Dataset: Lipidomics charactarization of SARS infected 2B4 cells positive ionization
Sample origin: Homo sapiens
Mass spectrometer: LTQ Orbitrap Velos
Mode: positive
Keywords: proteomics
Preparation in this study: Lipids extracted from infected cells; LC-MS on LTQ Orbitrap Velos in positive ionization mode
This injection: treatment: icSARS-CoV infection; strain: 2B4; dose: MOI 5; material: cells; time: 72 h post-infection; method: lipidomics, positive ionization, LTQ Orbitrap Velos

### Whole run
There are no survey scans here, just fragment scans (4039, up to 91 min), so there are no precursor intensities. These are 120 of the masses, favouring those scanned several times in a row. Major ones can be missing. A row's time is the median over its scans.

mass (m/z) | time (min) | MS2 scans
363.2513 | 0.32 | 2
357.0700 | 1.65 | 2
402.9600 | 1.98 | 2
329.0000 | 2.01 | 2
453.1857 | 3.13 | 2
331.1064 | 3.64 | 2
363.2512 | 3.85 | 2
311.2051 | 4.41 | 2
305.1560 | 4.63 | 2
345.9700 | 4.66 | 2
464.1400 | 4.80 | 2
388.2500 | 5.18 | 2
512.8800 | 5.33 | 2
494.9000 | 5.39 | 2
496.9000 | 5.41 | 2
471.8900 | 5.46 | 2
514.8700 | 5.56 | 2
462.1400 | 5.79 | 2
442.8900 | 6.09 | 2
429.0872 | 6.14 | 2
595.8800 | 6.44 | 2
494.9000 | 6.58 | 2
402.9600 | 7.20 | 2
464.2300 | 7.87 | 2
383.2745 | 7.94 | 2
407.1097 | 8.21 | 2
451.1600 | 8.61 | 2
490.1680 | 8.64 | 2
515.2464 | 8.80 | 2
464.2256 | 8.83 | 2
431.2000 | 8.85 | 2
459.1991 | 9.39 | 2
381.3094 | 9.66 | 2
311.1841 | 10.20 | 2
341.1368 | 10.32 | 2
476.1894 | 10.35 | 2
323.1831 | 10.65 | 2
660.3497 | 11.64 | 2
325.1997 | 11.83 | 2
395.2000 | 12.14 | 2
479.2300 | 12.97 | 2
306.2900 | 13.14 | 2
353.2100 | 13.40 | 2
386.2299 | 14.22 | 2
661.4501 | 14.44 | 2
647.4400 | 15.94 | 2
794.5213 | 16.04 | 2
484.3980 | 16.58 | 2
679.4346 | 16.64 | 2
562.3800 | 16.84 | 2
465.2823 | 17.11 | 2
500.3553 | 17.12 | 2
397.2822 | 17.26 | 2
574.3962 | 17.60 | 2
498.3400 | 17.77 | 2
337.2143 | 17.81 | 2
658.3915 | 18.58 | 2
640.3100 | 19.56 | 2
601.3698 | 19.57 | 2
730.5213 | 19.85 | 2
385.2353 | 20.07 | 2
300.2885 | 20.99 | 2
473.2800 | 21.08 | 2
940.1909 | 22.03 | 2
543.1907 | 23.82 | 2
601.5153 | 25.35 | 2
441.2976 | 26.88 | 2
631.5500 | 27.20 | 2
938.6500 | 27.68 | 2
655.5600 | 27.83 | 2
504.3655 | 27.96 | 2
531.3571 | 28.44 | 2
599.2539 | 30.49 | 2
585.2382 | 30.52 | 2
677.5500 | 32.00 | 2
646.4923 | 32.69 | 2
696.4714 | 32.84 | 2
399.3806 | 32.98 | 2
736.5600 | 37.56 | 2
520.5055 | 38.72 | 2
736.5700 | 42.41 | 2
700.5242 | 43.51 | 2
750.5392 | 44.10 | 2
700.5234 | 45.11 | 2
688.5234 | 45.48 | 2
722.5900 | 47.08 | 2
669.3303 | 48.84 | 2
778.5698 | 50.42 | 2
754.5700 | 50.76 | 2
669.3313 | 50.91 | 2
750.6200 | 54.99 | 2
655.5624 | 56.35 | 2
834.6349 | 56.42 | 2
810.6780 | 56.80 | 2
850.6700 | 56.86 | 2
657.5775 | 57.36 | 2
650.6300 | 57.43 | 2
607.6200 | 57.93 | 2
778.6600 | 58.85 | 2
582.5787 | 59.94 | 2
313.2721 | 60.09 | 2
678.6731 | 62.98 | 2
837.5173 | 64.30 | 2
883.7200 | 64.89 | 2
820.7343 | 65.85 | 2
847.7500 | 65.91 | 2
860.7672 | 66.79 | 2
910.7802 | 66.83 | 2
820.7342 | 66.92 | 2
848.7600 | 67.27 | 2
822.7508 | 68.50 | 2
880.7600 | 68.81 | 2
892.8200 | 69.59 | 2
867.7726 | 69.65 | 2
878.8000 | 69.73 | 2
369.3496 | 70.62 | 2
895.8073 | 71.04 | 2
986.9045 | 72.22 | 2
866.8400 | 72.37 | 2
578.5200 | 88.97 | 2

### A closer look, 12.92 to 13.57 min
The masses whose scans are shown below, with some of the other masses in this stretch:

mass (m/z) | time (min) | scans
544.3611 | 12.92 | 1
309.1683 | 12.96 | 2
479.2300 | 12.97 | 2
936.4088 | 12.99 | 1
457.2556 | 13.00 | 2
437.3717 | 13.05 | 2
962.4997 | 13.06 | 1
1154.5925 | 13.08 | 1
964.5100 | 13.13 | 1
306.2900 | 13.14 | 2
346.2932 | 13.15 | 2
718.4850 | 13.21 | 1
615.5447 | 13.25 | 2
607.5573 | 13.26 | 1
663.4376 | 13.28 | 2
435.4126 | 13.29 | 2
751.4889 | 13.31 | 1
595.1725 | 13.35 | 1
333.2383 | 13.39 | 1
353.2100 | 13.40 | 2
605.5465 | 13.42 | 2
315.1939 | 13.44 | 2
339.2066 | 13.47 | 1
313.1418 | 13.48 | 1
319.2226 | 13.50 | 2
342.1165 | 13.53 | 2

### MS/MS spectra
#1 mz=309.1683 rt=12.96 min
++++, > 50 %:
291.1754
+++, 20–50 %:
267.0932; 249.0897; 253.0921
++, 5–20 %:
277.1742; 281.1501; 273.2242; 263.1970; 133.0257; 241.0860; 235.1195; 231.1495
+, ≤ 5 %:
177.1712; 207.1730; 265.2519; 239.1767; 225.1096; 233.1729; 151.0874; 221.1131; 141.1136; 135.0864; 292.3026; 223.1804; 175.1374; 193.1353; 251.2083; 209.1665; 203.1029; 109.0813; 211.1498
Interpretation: Best ion formula, uncertain: C17H25O5+. This spectrum alone may not be enough to confirm it. Much of the strong signal is not assigned to this ion.

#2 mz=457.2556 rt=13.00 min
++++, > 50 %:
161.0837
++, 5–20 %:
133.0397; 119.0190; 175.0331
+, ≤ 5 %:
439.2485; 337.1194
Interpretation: Best ion formula, uncertain: C27H37O6+. A better scan would help confirm this. Much of the strong signal is not assigned to this ion.

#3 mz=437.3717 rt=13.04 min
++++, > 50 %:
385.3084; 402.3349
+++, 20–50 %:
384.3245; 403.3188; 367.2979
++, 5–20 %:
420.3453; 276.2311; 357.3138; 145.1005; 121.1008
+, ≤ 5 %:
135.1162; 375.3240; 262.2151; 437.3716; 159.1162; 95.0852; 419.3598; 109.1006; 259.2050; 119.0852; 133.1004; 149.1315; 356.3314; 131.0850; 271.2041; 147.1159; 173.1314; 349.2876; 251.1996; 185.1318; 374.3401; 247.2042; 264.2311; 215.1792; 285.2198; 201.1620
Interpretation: Best ion formula, uncertain: C26H49N2O3+. A better scan would help confirm this.

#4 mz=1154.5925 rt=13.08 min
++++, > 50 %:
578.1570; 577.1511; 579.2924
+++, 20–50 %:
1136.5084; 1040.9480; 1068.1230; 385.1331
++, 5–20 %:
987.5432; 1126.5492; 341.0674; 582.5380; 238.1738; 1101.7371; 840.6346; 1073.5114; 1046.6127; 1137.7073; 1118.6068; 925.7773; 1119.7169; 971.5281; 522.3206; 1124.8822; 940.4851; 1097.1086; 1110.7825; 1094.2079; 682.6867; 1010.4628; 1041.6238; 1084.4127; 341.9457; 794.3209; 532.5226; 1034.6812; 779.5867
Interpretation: Best ion formula, uncertain: C72H84NO12+. Another ion of the same compound would help confirm this. Much of the strong signal is not assigned to this ion.

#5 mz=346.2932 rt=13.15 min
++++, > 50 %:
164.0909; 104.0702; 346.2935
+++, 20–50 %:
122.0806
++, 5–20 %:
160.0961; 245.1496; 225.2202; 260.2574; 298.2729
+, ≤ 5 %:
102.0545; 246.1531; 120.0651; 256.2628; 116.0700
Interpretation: Composition C19H40NO4+; not identified further.
Fragment ions: 102.0545 C4H8NO2+; 104.0702 C4H10NO2+; 122.0806 C4H12NO3+; 160.0961 C7H14NO3+ loss of C12H26O; 164.0909 C6H14NO4+ loss of C13H26; 225.2202 C15H29O+ loss of C4H11NO3; 260.2574 C15H34NO2+ loss of C4H6O2; 298.2729 C18H36NO2+ loss of CH4O2; 346.2935 C19H40NO4+ (precursor)

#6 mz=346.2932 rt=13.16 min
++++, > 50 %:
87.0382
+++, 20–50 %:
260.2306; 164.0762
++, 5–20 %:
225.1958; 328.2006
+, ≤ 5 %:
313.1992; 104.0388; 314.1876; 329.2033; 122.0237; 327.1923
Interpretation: Composition C19H40NO4+; not identified further. A better scan would help confirm this. Much of the strong signal is not assigned to this ion.

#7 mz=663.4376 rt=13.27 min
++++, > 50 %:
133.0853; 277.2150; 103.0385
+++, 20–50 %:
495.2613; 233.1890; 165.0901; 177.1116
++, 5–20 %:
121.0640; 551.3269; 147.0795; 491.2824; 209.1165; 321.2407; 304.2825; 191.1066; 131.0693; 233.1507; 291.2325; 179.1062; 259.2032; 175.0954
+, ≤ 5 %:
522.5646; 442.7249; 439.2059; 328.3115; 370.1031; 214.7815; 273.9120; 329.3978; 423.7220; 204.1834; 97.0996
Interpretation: Small ions: 133.0853 C6H13O3+, 103.0385 C4H7O3+. Often a marker: 133.0853 (polyethylene glycol unit); isomers are possible. Formula: undetermined. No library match.

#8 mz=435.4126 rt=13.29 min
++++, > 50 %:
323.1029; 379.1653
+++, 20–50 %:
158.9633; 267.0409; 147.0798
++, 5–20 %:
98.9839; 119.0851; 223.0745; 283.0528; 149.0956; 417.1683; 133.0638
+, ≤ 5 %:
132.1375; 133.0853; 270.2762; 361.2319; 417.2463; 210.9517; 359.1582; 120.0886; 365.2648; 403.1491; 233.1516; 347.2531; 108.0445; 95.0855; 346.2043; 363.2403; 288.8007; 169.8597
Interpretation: Small ions: 149.0956 C10H13O+, 119.0851 C9H11+. Formula: undetermined. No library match.

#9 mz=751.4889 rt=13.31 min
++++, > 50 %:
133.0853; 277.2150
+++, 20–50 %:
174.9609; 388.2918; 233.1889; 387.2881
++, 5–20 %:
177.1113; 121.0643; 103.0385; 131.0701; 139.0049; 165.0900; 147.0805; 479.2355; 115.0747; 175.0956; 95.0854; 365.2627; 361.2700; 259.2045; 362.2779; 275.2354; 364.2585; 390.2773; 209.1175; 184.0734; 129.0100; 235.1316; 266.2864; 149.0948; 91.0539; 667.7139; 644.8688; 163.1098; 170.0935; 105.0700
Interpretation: Small ions: 133.0853 C6H13O3+, 131.0701 C6H11O3+, 121.0643 C8H9O+, 115.0747 C6H11O2+, 105.0700 C8H9+, 103.0385 C4H7O3+, 95.0854 C7H11+, 91.0539 C7H7+. Often a marker: 133.0853 (polyethylene glycol unit); isomers are possible. Formula: undetermined. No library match.

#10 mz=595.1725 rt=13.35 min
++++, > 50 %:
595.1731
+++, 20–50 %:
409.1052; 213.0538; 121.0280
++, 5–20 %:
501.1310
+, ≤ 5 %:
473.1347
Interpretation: Best ion formula, uncertain: C38H27O7+.
Fragment ions: 121.0280 C7H5O2+; 213.0538 C13H9O3+; 409.1052 C26H17O5+ loss of C12H10O2; 501.1310 C32H21O6+ loss of C6H6O; 595.1731 C38H27O7+ (precursor)

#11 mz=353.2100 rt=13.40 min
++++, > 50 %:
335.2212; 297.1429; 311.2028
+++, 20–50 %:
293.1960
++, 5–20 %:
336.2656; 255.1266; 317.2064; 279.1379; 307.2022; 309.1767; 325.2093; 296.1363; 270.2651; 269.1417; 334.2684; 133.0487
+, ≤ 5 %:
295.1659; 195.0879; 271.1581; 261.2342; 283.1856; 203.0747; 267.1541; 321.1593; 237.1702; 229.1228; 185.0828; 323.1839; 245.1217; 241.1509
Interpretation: Composition C23H29O3+; not identified further. A better scan would help confirm this. Much of the strong signal is not assigned to this ion.

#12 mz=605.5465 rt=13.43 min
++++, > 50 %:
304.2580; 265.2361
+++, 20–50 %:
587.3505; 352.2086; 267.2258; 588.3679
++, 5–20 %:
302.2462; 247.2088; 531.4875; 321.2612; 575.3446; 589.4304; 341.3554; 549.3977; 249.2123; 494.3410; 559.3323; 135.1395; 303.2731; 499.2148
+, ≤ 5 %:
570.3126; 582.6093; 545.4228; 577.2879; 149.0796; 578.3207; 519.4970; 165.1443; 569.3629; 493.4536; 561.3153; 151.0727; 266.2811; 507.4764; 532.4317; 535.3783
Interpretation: Composition C39H73O4+; not identified further. A better scan would help confirm this.

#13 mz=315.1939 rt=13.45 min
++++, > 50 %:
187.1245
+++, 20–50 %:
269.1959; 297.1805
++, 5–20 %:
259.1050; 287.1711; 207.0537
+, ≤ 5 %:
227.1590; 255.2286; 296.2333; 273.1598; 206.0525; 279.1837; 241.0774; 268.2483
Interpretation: Composition C20H27O3+; not identified further. A better scan would help confirm this. Much of the strong signal is not assigned to this ion.

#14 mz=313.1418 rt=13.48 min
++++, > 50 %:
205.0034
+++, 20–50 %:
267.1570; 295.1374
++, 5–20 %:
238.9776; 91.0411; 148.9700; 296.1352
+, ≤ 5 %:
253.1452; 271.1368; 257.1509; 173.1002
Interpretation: Composition C19H21O4+; not identified further. A better scan would help confirm this. Much of the strong signal is not assigned to this ion.

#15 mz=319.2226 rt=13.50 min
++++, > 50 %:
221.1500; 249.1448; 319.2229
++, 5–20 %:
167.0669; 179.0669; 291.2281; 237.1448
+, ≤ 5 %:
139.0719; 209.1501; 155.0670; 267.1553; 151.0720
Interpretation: Losses from the precursor: CO to 291.2281. Candidate ion formulas, none certain: C18H32NaO3+, score 0.22. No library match.

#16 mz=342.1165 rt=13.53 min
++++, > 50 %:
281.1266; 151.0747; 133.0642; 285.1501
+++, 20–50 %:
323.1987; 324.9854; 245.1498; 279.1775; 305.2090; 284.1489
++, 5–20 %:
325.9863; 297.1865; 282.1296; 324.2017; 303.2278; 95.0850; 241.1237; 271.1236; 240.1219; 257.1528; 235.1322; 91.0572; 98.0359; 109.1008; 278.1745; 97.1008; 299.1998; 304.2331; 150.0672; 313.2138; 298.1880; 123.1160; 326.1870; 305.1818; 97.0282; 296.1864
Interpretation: Small ions: 123.1160 C9H15+, 109.1008 C8H13+, 97.1008 C7H13+, 97.0282 C5H5O2+, 95.0850 C7H11+. Formula: undetermined. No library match.

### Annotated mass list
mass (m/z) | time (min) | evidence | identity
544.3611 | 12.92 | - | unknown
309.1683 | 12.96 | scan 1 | tentatively C17H25O5+ (the spectrum may be mixed)
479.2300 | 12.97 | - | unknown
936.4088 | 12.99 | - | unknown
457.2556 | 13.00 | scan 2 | tentatively C27H37O6+ (the spectrum may be mixed)
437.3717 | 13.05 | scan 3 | tentatively C26H49N2O3+
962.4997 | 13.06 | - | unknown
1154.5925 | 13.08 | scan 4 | tentatively C72H84NO12+ (the spectrum may be mixed)
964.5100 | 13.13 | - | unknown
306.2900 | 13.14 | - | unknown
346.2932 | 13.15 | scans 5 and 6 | C19H40NO4+
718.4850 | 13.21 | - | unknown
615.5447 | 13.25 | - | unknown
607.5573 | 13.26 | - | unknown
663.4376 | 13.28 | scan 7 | unknown
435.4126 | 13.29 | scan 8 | unknown
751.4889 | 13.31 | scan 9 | unknown
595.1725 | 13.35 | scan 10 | tentatively C38H27O7+
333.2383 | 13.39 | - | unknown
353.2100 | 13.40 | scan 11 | probably C23H29O3+ (the spectrum may be mixed)
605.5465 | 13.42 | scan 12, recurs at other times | probably C39H73O4+ (perhaps background, or a peak's tail)
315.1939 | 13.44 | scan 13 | probably C20H27O3+ (the spectrum may be mixed)
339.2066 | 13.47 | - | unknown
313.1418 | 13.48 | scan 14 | probably C19H21O4+ (the spectrum may be mixed)
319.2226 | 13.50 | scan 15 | unknown
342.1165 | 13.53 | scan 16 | unknown